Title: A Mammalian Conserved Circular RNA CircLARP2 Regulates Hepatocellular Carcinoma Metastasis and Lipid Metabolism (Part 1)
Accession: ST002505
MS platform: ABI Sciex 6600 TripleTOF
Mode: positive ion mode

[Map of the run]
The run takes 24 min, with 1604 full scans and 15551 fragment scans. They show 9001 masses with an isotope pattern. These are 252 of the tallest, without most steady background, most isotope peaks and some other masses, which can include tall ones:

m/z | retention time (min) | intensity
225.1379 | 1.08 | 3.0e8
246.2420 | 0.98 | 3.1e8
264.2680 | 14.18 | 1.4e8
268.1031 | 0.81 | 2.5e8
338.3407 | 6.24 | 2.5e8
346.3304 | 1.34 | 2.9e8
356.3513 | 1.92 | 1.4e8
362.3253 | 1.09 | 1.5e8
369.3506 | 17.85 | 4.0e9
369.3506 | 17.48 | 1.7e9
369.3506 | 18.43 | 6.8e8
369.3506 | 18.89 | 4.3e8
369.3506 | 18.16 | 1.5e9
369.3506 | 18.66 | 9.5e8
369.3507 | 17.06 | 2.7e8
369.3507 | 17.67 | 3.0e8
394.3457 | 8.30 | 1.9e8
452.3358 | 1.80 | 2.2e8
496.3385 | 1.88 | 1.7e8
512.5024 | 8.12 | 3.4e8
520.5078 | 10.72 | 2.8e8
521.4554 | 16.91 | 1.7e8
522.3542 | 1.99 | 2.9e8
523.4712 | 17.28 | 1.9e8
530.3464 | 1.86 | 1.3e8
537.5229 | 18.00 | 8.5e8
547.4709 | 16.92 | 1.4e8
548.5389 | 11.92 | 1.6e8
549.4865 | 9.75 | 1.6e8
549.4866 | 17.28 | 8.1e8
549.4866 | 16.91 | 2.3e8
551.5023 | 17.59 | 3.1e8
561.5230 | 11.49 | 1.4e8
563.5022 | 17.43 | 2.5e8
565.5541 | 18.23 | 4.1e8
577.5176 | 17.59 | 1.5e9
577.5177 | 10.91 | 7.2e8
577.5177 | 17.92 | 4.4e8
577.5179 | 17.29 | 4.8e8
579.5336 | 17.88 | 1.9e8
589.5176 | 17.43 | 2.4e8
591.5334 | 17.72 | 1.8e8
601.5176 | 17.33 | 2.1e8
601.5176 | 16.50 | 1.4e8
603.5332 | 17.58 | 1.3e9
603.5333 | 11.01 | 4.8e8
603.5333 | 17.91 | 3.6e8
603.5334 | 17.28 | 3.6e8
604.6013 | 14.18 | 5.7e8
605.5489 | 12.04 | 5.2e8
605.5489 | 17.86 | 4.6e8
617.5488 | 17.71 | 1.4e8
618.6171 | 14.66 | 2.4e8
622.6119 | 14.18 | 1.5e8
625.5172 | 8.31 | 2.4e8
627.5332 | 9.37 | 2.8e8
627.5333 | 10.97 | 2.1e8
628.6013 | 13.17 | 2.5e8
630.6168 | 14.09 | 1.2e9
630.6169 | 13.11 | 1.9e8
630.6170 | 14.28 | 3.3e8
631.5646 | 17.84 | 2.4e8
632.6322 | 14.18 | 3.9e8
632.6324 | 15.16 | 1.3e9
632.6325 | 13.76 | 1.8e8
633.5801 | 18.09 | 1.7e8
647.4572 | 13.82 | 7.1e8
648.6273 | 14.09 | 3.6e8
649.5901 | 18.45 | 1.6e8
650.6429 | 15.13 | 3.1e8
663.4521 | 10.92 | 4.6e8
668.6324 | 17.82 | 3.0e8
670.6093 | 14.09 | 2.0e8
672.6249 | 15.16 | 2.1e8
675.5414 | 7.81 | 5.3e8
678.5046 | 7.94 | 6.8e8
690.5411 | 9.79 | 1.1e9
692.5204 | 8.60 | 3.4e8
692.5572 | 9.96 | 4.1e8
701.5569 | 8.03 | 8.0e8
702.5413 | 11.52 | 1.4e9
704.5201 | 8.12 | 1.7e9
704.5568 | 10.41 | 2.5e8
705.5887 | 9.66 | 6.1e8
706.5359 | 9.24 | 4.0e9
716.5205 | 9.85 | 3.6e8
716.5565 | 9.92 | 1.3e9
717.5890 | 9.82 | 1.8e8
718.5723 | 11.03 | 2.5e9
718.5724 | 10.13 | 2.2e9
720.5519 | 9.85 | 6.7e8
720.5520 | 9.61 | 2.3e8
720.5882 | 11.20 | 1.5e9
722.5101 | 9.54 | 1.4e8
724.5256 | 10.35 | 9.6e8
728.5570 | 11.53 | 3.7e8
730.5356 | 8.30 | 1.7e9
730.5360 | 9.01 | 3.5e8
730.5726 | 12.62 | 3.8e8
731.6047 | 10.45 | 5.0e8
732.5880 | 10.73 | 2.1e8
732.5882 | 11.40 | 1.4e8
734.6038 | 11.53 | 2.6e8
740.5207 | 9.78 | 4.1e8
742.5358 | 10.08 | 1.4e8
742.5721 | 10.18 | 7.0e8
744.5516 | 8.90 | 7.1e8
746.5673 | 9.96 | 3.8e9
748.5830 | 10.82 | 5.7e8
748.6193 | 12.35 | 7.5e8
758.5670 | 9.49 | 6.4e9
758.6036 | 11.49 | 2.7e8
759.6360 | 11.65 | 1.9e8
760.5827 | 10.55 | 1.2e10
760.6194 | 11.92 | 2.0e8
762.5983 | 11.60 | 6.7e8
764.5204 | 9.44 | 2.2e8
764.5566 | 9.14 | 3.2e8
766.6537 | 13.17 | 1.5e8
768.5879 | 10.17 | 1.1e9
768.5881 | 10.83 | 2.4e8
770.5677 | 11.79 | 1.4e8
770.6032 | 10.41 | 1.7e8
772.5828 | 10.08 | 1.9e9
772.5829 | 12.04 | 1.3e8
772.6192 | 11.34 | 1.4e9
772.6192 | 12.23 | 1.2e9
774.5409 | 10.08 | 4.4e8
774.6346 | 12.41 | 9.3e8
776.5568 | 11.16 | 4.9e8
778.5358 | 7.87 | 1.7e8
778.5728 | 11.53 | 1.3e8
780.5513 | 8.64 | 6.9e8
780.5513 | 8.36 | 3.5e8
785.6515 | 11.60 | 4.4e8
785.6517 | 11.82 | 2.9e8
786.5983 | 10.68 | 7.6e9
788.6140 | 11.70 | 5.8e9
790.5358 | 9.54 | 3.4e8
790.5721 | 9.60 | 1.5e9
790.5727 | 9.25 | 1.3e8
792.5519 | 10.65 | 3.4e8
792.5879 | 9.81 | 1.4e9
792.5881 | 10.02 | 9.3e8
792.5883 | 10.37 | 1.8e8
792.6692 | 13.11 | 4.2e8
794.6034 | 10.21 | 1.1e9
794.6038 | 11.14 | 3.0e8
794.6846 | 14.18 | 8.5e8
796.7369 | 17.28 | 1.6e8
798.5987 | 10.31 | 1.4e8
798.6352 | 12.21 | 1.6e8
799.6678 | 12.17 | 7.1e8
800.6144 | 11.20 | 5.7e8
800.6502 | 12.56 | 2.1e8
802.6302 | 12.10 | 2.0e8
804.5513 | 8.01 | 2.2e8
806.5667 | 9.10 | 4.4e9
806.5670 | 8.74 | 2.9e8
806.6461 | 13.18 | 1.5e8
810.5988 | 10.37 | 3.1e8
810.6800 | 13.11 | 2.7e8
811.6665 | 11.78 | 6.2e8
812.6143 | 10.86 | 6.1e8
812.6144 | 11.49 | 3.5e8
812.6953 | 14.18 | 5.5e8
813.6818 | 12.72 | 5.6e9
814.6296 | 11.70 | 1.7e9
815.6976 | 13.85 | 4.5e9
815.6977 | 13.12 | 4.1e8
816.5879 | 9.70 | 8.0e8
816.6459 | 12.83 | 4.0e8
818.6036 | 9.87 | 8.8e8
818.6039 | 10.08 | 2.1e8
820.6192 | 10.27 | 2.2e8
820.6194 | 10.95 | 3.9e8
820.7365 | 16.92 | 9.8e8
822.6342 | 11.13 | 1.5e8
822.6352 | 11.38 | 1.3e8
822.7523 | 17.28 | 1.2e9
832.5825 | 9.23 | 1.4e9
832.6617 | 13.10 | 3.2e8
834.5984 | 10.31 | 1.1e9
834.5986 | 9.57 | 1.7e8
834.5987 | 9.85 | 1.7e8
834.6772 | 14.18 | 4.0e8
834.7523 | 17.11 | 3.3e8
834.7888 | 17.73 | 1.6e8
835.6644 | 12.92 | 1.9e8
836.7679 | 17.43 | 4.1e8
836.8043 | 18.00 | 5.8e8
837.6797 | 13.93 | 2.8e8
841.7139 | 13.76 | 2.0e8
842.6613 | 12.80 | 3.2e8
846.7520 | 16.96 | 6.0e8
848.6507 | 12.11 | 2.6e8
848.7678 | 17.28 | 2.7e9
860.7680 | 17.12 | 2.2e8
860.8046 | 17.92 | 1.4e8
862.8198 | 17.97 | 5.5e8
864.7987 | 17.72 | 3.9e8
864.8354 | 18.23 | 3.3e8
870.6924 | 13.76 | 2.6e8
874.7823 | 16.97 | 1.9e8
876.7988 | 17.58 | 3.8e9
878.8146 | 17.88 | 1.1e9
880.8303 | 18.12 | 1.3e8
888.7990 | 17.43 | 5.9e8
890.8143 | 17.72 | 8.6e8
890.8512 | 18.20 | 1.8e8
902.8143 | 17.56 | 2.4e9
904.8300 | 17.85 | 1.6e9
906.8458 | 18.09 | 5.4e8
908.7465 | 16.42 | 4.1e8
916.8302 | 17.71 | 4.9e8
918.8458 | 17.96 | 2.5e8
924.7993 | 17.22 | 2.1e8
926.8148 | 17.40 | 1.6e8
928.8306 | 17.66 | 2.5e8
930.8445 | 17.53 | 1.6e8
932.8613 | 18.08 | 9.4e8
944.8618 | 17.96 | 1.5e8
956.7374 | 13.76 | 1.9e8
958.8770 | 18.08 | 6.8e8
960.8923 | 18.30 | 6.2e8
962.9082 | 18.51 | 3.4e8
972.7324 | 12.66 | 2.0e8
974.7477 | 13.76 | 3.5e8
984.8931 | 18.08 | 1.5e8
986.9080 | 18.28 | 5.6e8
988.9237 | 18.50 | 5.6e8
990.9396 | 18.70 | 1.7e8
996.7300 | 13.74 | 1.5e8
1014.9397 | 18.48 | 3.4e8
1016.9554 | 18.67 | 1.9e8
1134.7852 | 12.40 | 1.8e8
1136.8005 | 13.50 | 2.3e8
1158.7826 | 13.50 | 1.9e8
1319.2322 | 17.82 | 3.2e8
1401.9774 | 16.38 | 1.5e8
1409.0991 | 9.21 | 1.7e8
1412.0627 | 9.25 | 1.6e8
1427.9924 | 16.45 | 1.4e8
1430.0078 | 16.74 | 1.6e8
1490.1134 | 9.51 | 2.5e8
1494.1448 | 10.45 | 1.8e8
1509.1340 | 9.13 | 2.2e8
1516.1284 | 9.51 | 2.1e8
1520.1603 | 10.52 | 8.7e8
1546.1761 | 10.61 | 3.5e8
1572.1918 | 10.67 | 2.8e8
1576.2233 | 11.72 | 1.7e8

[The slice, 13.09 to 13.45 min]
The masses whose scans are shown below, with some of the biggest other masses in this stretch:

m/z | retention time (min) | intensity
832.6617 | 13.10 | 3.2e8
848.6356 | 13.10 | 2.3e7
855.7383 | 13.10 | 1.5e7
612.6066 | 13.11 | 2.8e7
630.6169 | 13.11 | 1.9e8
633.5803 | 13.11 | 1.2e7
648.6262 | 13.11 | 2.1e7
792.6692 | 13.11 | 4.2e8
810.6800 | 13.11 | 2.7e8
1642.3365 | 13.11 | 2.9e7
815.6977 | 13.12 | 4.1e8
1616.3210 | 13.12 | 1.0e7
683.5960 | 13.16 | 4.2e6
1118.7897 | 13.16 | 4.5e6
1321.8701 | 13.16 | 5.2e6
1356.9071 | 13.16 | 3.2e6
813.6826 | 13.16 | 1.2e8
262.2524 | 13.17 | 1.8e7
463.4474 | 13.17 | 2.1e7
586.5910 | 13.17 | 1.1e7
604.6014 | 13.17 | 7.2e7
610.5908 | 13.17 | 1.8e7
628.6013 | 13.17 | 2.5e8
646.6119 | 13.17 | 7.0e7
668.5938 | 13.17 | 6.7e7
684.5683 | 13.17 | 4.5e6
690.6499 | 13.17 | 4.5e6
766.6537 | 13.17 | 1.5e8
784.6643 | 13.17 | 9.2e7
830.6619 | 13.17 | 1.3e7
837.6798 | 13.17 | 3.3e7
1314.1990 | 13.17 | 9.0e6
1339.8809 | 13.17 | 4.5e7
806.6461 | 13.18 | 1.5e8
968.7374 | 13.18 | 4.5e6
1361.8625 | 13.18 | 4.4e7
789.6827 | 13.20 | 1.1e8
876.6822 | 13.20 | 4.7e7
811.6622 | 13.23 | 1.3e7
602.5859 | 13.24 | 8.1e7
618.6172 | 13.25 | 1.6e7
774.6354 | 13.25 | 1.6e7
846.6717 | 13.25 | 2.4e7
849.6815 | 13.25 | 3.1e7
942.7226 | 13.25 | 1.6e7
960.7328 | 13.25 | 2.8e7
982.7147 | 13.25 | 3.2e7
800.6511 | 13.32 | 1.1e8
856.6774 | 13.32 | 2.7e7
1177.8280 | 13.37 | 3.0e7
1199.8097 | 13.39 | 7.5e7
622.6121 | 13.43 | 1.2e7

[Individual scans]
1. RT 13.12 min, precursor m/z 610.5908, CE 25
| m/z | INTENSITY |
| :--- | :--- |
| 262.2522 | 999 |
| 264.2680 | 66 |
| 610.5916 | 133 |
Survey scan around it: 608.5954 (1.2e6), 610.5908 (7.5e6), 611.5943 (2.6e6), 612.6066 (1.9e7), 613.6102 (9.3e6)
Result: Tentative composition C42H76NO+. Estimated probability 0.60.
Peaks:
  610.5916 = C42H76NO+ (precursor)
  264.2680 = C18H34N+
  262.2522 = C18H32N+

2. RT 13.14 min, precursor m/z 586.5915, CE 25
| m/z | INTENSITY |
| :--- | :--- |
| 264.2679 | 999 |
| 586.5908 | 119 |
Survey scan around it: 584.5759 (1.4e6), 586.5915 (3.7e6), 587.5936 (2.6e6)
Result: C40H76NO+; most likely C40H79NO3 as [M+H-2H2O]+. No structure assigned. Estimated probability 0.86. Likely class: Sphingolipids.
Peaks:
  586.5908 = C40H76NO+ (precursor)
  264.2679 = C18H34N+

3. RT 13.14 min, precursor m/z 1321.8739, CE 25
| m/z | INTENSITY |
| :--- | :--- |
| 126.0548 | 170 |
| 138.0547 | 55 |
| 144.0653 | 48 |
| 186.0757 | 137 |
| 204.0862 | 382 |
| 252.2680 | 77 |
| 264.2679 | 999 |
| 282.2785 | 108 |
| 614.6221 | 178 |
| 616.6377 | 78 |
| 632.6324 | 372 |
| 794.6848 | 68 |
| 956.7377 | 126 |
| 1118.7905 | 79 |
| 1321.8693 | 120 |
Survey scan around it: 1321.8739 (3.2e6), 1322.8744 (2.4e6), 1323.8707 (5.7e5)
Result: Tentatively GA1 d18:1/24:0, CCCCCCCCCCCCCC=CC(O)C(COC1OC(CO)C(OC2OC(CO)C(OC3OC(CO)C(O)C(OC4OC(CO)C(O)C(O)C4O)C3NC(C)=O)C(O)C2O)C(O)C1O)NC(=O)CCCCCCCCCCCCCCCCCCCCCCC or a related isomer (C68H126N2O23, [M+H-H2O]+). Estimated probability 0.51.
Peaks:
  1321.8693 = C68H125N2O22+ (precursor)
  282.2785 = C18H36NO+
  264.2679 = C18H34N+
  252.2680 = C17H34N+
  204.0862 = C8H14NO5+
  186.0757 = C8H12NO4+
  144.0653 = C6H10NO3+
  138.0547 = C7H8NO2+
  126.0548 = C6H8NO2+

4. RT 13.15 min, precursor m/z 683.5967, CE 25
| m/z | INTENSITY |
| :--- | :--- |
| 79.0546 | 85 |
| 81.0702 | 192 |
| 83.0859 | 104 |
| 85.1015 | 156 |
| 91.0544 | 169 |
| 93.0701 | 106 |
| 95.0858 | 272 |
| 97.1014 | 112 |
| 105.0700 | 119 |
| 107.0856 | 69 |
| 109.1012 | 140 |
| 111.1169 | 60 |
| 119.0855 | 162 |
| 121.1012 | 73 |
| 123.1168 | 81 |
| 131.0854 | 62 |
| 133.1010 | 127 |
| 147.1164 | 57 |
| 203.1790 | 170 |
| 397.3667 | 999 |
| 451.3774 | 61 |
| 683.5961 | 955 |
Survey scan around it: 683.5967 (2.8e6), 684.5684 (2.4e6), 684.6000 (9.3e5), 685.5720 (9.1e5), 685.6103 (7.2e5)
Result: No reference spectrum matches. Formula: undetermined. Low-mass fragments fit 147.1164 C11H15+, 133.1010 C10H13+, 131.0854 C10H11+, 123.1168 C9H15+, 121.1012 C9H13+, 119.0855 C9H11+, 111.1169 C8H15+, 109.1012 C8H13+, 107.0856 C8H11+, 105.0700 C8H9+, 97.1014 C7H13+, 95.0858 C7H11+, 93.0701 C7H9+, 91.0544 C7H7+, 85.1015 C6H13+, 83.0859 C6H11+, 81.0702 C6H9+, 79.0546 C6H7+.

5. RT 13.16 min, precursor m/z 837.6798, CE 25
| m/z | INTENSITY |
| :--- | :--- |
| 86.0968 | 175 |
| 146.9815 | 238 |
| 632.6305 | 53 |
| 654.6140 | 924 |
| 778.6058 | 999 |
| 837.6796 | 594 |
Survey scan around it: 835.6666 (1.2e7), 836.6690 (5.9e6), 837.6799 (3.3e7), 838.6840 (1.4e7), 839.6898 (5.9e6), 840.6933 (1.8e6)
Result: The ion is C47H95N2NaO6P+.

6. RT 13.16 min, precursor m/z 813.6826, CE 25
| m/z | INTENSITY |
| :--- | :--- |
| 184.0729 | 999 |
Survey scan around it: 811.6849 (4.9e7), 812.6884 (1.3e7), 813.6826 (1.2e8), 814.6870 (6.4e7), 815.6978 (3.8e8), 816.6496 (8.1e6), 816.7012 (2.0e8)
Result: C47H94N2O6P+; most likely C47H93N2O6P as [M+H]+. No structure assigned. Estimated probability 0.99. Likely class: Sphingolipids.
Peaks:
  184.0729 = C5H15NO4P+

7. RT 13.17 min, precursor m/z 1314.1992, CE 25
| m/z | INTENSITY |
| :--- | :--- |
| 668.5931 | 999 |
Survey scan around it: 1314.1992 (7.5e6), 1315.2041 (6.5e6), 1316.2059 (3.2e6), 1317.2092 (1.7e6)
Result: The ion is C84H158N2NaO6+. This ion alone may not settle the call. Some main peaks are unassigned, so the spectrum may be mixed.

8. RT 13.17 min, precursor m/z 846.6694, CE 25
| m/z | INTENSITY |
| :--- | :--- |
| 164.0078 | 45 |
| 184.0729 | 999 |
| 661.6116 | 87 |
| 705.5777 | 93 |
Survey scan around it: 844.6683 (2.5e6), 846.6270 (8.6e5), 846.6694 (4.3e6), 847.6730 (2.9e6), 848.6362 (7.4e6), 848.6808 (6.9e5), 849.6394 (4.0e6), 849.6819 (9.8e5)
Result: The ion is C49H94NNaO6P+. This ion alone may not settle the call. Estimated probability 0.92.
Peaks:
  164.0078 = C2H8NNaO4P+

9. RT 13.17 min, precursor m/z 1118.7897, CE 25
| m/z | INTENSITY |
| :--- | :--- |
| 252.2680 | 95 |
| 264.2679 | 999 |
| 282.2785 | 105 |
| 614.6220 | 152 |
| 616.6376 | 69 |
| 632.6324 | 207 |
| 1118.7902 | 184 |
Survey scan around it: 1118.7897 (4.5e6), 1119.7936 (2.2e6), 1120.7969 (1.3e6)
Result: Tentatively CCCCCCCCCCCCCC=CC(O)C(COC1OC(CO)C(OC2OC(CO)C(OC3OC(CO)C(O)C(O)C3O)C(O)C2O)C(O)C1O)NC(=O)CCCCCCCCCCCCCCCCCCCCCCC or a related isomer (C60H113NO18, [M+H-H2O]+). Estimated probability 0.53. Likely class: Sphingolipids.
Chance of each structure for C60H113NO18 [M+H-H2O]+:
  CCCCCCCCCCCCCC=CC(O)C(COC1OC(CO)C(OC2OC(CO)C(OC3OC(CO)C(O)C(O)C3O)C(O)C2O)C(O)C1O)NC(=O)CCCCCCCCCCCCCCCCCCCCCCC, p=0.25
  CCCCCCCCCCCCCC=CC(O)C(COC1OC(CO)C(O)C(OC2OC(CO)C(O)C(O)C2O)C1OC1OC(CO)C(O)C(O)C1O)NC(=O)CCCCCCCCCCCCCCCCCCCCCCC, p=0.07
  CCCCCCCCCCCCCC=CC(O)C(COC1OC(COC2OC(CO)C(OC3OC(CO)C(O)C(O)C3O)C(O)C2O)C(O)C(O)C1O)NC(=O)CCCCCCCCCCCCCCCCCCCCCCC, p=0.06
  iGb3Cer d18:1/24:0, CCCCCCCCCCCCCC=CC(O)C(COC1OC(CO)C(OC2OC(CO)C(O)C(OC3OC(CO)C(O)C(O)C3O)C2O)C(O)C1O)NC(=O)CCCCCCCCCCCCCCCCCCCCCCC, p=0.06
  none of these, p=0.56
Peaks:
  1118.7902 = C60H112NO17+ (precursor)
  632.6324 = C42H82NO2+
  616.6376 = C42H82NO+
  282.2785 = C18H36NO+
  264.2679 = C18H34N+
  252.2680 = C17H34N+

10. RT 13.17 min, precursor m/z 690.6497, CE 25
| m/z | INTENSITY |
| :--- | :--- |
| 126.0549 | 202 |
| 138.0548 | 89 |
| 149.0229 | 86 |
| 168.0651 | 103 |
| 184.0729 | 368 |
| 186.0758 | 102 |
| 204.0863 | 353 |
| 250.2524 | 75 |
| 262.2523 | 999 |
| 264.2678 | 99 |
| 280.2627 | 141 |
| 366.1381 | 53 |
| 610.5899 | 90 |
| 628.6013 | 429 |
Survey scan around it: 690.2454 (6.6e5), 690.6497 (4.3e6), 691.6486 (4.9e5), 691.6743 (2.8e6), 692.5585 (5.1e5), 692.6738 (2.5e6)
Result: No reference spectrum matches. Formula: undetermined. Low-mass fragments fit 149.0229 C8H5O3+, 138.0548 C7H8NO2+, 126.0549 C6H8NO2+.

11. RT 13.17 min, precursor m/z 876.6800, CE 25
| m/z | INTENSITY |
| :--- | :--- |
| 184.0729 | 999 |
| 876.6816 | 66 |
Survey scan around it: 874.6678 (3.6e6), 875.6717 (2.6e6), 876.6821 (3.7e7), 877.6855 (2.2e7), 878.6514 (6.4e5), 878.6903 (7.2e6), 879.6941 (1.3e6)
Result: Probably PC O-44:6, C52H94NO7P, as [M+H]+. Estimated probability 0.88.
Peaks:
  876.6816 = C52H95NO7P+ (precursor)
  184.0729 = C5H15NO4P+

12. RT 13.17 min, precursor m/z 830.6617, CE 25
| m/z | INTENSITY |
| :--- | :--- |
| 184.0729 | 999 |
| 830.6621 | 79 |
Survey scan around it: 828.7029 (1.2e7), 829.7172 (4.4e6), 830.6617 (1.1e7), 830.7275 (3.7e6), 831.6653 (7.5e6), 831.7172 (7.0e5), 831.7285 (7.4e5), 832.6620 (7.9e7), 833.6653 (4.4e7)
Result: PC 39:1, C47H92NO8P, [M+H]+; phosphatidylcholine by its class-specific fragments.
Peaks:
  830.6621 = C47H93NO8P+ (precursor)
  184.0729 = C5H15NO4P+

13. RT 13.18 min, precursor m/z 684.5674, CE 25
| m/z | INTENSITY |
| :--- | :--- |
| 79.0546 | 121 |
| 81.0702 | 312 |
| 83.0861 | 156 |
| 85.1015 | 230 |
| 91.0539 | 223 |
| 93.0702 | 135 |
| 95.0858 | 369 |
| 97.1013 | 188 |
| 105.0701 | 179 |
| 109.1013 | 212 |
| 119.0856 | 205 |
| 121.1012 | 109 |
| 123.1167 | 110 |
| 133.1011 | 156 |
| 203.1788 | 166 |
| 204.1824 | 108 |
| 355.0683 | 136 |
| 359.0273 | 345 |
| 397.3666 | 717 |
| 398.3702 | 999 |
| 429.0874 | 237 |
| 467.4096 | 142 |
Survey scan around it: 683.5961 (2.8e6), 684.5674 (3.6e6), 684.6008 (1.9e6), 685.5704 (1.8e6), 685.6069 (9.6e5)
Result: Tentative composition C42H79KNO3+. This ion alone may not settle the call. Estimated probability 0.79.
Peaks:
  397.3666 = C25H49O3+
  203.1788 = C15H23+
  133.1011 = C10H13+
  123.1167 = C9H15+
  121.1012 = C9H13+
  119.0856 = C9H11+
  109.1013 = C8H13+
  105.0701 = C8H9+
  97.1013 = C7H13+
  95.0858 = C7H11+
  93.0702 = C7H9+
  91.0539 = C7H7+
  85.1015 = C6H13+
  83.0861 = C6H11+
  81.0702 = C6H9+
  79.0546 = C6H7+

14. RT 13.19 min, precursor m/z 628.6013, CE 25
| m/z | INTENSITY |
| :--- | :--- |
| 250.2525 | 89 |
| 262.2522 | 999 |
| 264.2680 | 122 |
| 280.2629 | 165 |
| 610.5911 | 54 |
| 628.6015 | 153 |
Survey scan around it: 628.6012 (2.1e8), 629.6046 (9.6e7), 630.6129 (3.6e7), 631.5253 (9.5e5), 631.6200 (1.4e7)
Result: C42H78NO2+; most likely C42H79NO3 as [M+H-H2O]+. No structure assigned. Estimated probability 1.00.
Peaks:
  628.6015 = C42H78NO2+ (precursor)
  610.5911 = C42H76NO+
  280.2629 = C18H34NO+
  264.2680 = C18H34N+
  262.2522 = C18H32N+
  250.2525 = C17H32N+

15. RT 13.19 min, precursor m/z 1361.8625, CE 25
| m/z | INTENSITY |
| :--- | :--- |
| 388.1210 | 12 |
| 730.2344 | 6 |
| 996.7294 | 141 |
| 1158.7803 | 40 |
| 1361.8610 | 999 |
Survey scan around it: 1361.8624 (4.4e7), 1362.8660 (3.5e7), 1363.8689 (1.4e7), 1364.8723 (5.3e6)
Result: C68H126N2NaO23+; most likely C68H126N2O23 as [M+Na]+. No structure assigned. Estimated probability 0.86.
Chance of each structure for C68H126N2O23 [M+Na]+:
  iGb4Cer d18:1/24:0, CCCCCCCCCCCCCC=CC(O)C(COC1OC(CO)C(OC2OC(CO)C(O)C(OC3OC(CO)C(O)C(OC4OC(CO)C(O)C(O)C4NC(C)=O)C3O)C2O)C(O)C1O)NC(=O)CCCCCCCCCCCCCCCCCCCCCCC, p=0.05
  Gb4Cer d18:1/24:0, CCCCCCCCCCCCCC=CC(O)C(COC1OC(CO)C(OC2OC(CO)C(OC3OC(CO)C(O)C(OC4OC(CO)C(O)C(O)C4NC(C)=O)C3O)C(O)C2O)C(O)C1O)NC(=O)CCCCCCCCCCCCCCCCCCCCCCC, p=0.05
  none of these, p=0.90
Peaks:
  1361.8610 = C68H126N2NaO23+ (precursor)
  388.1210 = C14H23NNaO10+

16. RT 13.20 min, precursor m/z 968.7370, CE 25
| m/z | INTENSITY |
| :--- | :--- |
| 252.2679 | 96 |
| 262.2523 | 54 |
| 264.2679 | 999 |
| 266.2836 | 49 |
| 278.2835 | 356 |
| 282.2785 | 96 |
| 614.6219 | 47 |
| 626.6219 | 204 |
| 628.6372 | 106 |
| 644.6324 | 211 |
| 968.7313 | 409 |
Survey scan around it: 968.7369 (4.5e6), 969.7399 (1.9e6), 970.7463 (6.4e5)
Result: Tentatively the lipid Hex2Cer 43:2;O2 (C55H103NO13, [M+H-H2O]+). This ion alone may not settle the call. Estimated probability 0.52.
Peaks:
  968.7313 = C55H102NO12+ (precursor)
  644.6324 = C43H82NO2+
  614.6219 = C42H80NO+
  282.2785 = C18H36NO+
  278.2835 = C19H36N+
  266.2836 = C18H36N+
  264.2679 = C18H34N+
  262.2523 = C18H32N+
  252.2679 = C17H34N+

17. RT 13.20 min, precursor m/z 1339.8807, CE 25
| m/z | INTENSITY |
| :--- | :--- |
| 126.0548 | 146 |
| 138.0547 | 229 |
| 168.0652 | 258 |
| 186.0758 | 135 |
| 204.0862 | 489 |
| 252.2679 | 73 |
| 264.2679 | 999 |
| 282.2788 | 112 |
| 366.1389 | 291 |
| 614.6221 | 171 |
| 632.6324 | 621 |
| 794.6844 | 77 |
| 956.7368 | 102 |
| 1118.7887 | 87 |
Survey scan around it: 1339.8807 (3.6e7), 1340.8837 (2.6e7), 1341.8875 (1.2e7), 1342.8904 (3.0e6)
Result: Appears at about the same time as scan 3, and the two masses fit one molecule, C68H126N2O23, as [M+H-H2O]+ there and [M+H]+ here. That would make the ion C68H127N2O23+.
Chance of each structure for C68H126N2O23 [M+H]+:
  Gb4Cer d18:1/24:0, CCCCCCCCCCCCCC=CC(O)C(COC1OC(CO)C(OC2OC(CO)C(OC3OC(CO)C(O)C(OC4OC(CO)C(O)C(O)C4NC(C)=O)C3O)C(O)C2O)C(O)C1O)NC(=O)CCCCCCCCCCCCCCCCCCCCCCC, p=0.07
  iGb4Cer d18:1/24:0, CCCCCCCCCCCCCC=CC(O)C(COC1OC(CO)C(OC2OC(CO)C(O)C(OC3OC(CO)C(O)C(OC4OC(CO)C(O)C(O)C4NC(C)=O)C3O)C2O)C(O)C1O)NC(=O)CCCCCCCCCCCCCCCCCCCCCCC, p=0.05
  none of these, p=0.88
Peaks:
  366.1389 = C14H24NO10+
  282.2788 = C18H36NO+
  264.2679 = C18H34N+
  252.2679 = C17H34N+
  204.0862 = C8H14NO5+
  186.0758 = C8H12NO4+
  168.0652 = C8H10NO3+
  138.0547 = C7H8NO2+
  126.0548 = C6H8NO2+

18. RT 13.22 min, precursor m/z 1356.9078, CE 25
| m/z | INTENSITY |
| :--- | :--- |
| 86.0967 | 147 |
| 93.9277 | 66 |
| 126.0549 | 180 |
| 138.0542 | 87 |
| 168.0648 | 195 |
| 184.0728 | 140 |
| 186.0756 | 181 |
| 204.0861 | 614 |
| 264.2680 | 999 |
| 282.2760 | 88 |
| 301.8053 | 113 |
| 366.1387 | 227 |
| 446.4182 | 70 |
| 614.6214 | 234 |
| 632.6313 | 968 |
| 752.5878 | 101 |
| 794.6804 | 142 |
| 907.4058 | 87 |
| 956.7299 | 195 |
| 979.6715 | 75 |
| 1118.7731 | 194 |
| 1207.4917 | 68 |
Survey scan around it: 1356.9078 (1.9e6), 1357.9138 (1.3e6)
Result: Appears at about the same time as scan 3, and the two masses fit one molecule, C68H126N2O23, as [M+H-H2O]+ there and [M+NH4]+ here. Without that clue: Tentatively CCCCCCCCCCCCCC=CC(O)C(COC1OC(CO)C(OC2OC(CO)C(O)C(OC3OC(CO)C(OC4OC(CO)C(O)C(O)C4O)C(O)C3NC(C)=O)C2O)C(O)C1O)NC(=O)CCCCCCCCCCCCCCCCCCCCCCC or a related isomer (C68H126N2O23, [M+NH4]+). Estimated probability 0.51.
Peaks:
  1118.7731 = C60H110O18+•
  979.6715 = C50H95N2O16+
  956.7299 = C53H100N2O12+•
  366.1387 = C14H24NO10+
  264.2680 = C18H34N+
  204.0861 = C8H14NO5+
  186.0756 = C8H12NO4+
  168.0648 = C8H10NO3+
  138.0542 = C7H8NO2+
  126.0549 = C6H8NO2+
  86.0967 = C5H12N+

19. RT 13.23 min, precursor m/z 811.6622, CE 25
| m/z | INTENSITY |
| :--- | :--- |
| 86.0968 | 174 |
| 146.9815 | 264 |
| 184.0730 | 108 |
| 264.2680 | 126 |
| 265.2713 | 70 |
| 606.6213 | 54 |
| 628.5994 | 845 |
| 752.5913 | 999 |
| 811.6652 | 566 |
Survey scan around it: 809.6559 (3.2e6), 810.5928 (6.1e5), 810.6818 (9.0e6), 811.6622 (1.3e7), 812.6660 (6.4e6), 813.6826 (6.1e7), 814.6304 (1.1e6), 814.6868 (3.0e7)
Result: Probably SM 40:0;O2, C45H93N2O6P, as [M+Na]+. Estimated probability 0.75.
Peaks:
  811.6652 = C45H93N2NaO6P+ (precursor)
  752.5913 = C42H84NNaO6P+
  628.5994 = C40H79NNaO2+
  264.2680 = C18H34N+
  146.9815 = C2H5NaO4P+
  86.0968 = C5H12N+

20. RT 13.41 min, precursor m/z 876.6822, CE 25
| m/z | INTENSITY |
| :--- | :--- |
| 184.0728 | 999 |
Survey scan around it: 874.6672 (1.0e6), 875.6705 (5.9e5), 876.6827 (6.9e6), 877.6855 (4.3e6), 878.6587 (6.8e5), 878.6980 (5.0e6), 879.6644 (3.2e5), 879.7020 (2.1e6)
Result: Probably PC O-44:6, C52H94NO7P, as [M+H]+. Estimated probability 0.88.
Peaks:
  184.0728 = C5H15NO4P+

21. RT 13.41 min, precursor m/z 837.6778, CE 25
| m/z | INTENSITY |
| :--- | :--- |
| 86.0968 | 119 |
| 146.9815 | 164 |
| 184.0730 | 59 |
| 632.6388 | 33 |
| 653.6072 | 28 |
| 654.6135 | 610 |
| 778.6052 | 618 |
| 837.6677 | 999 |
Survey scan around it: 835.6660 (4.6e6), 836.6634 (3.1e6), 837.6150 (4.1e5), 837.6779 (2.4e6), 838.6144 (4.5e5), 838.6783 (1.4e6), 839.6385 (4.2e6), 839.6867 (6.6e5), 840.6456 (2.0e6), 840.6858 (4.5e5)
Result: The ion is C47H95N2NaO6P+.

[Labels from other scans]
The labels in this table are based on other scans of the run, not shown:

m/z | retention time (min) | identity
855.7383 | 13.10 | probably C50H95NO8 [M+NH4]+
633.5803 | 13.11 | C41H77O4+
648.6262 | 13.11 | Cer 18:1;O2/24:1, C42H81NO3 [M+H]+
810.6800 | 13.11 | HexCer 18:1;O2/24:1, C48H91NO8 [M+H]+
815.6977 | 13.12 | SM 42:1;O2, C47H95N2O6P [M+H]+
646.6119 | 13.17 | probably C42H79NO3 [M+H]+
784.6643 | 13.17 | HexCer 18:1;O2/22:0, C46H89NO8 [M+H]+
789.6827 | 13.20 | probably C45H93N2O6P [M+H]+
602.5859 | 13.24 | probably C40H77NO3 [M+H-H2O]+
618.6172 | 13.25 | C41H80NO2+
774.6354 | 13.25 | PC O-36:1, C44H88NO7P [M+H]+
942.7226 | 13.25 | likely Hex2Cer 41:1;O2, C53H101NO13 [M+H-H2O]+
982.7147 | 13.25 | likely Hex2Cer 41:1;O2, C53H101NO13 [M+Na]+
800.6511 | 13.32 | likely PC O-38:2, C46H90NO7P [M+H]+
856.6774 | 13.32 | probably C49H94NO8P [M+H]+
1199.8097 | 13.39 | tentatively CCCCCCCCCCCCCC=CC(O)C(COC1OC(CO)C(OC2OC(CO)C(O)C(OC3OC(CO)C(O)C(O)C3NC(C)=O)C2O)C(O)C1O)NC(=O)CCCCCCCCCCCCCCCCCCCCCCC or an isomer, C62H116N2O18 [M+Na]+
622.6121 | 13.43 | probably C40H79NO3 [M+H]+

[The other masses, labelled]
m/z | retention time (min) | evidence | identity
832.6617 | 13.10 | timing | probably [M+Na]+ of the molecule that gives 810.6800 (HexCer 18:1;O2/24:1)
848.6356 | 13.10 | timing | probably [M+K]+ of the molecule that gives 810.6800 (HexCer 18:1;O2/24:1)
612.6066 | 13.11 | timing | probably [M+H-2H2O]+ of the molecule that gives 648.6262 (Cer 18:1;O2/24:1)
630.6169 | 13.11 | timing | probably [M+H-H2O]+ of the molecule that gives 648.6262 (Cer 18:1;O2/24:1)
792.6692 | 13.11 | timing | probably [M+H-H2O]+ of the molecule that gives 810.6800 (HexCer 18:1;O2/24:1)
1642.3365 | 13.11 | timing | probably [2M+Na]+ of the molecule that gives 810.6800 (HexCer 18:1;O2/24:1)
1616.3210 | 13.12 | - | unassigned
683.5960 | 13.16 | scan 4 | unassigned
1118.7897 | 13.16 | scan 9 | tentatively CCCCCCCCCCCCCC=CC(O)C(COC1OC(CO)C(OC2OC(CO)C(OC3OC(CO)C(O)C(O)C3O)C(O)C2O)C(O)C1O)NC(=O)CCCCCCCCCCCCCCCCCCCCCCC or an isomer, C60H113NO18 [M+H-H2O]+
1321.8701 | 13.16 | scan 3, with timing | probably [M+H-H2O]+ of the molecule that gives 1356.9071 (C68H126N2O23)
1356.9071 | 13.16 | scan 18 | tentatively CCCCCCCCCCCCCC=CC(O)C(COC1OC(CO)C(OC2OC(CO)C(O)C(OC3OC(CO)C(OC4OC(CO)C(O)C(O)C4O)C(O)C3NC(C)=O)C2O)C(O)C1O)NC(=O)CCCCCCCCCCCCCCCCCCCCCCC or an isomer, C68H126N2O23 [M+NH4]+
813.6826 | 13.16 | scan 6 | probably C47H93N2O6P [M+H]+
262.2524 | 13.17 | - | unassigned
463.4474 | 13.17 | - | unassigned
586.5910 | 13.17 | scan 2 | probably C40H79NO3 [M+H-2H2O]+
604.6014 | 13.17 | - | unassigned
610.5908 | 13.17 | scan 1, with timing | probably [M+H-2H2O]+ of the molecule that gives 646.6119 (C42H79NO3)
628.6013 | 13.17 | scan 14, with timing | probably [M+H-H2O]+ of the molecule that gives 646.6119 (C42H79NO3)
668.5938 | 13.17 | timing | probably [M+Na]+ of the molecule that gives 646.6119 (C42H79NO3)
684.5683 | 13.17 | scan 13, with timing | probably [M+K]+ of the molecule that gives 646.6119 (C42H79NO3)
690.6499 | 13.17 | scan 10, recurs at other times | unassigned (perhaps background, or a peak's tail)
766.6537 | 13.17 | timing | probably [M+H-H2O]+ of the molecule that gives 784.6643 (HexCer 18:1;O2/22:0)
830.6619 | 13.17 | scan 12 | PC 39:1, C47H92NO8P [M+H]+
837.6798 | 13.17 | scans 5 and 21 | probably C47H95N2NaO6P+
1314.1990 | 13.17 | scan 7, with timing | probably [2M+Na]+ of the molecule that gives 646.6119 (C42H79NO3)
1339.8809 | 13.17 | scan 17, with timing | probably [M+H]+ of the molecule that gives 1356.9071 (C68H126N2O23)
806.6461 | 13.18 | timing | probably [M+Na]+ of the molecule that gives 784.6643 (HexCer 18:1;O2/22:0)
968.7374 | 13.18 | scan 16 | tentatively Hex2Cer 43:2;O2, C55H103NO13 [M+H-H2O]+
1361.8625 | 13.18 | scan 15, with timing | probably [M+Na]+ of the molecule that gives 1356.9071 (C68H126N2O23)
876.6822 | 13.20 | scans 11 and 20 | likely PC O-44:6, C52H94NO7P [M+H]+
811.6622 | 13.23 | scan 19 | likely SM 40:0;O2, C45H93N2O6P [M+Na]+
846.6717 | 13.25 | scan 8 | probably C49H94NNaO6P+
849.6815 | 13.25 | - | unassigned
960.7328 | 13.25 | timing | probably [M+H]+ of the molecule that gives 982.7147 (likely Hex2Cer 41:1;O2)
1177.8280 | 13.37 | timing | probably [M+H]+ of the molecule that gives 1199.8097 (C62H116N2O18)

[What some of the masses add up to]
- At 13.11 min, 5 masses probably come from one molecule, HexCer 18:1;O2/24:1 (C48H91NO8): 810.6800 [M+H]+, 832.6617 [M+Na]+, 848.6356 [M+K]+, 792.6692 [M+H-H2O]+ and 1642.3365 [2M+Na]+.
- At 13.11 min, 3 masses probably come from one molecule, Cer 18:1;O2/24:1 (C42H81NO3): 648.6262 [M+H]+, 630.6169 [M+H-H2O]+ and 612.6066 [M+H-2H2O]+.
- At 13.16 min, 4 masses probably come from one molecule, tentatively CCCCCCCCCCCCCC=CC(O)C(COC1OC(CO)C(OC2OC(CO)C(O)C(OC3OC(CO)C(OC4OC(CO)C(O)C(O)C4O)C(O)C3NC(C)=O)C2O)C(O)C1O)NC(=O)CCCCCCCCCCCCCCCCCCCCCCC or an isomer (C68H126N2O23): 1356.9071 [M+NH4]+, 1339.8809 [M+H]+, 1361.8625 [M+Na]+ and 1321.8701 [M+H-H2O]+.
- At 13.17 min, 3 masses probably come from one molecule, HexCer 18:1;O2/22:0 (C46H89NO8): 784.6643 [M+H]+, 806.6461 [M+Na]+ and 766.6537 [M+H-H2O]+.
- At 13.17 min, 6 masses probably come from one molecule, C42H79NO3: 646.6119 [M+H]+, 668.5938 [M+Na]+, 684.5683 [M+K]+, 628.6013 [M+H-H2O]+, 610.5908 [M+H-2H2O]+ and 1314.1990 [2M+Na]+.
- At 13.25 min, 2 masses probably come from one molecule, likely Hex2Cer 41:1;O2 (C53H101NO13): 982.7147 [M+Na]+ and 960.7328 [M+H]+.
- At 13.39 min, 2 masses probably come from one molecule, tentatively CCCCCCCCCCCCCC=CC(O)C(COC1OC(CO)C(OC2OC(CO)C(O)C(OC3OC(CO)C(O)C(O)C3NC(C)=O)C2O)C(O)C1O)NC(=O)CCCCCCCCCCCCCCCCCCCCCCC or an isomer (C62H116N2O18): 1199.8097 [M+Na]+ and 1177.8280 [M+H]+.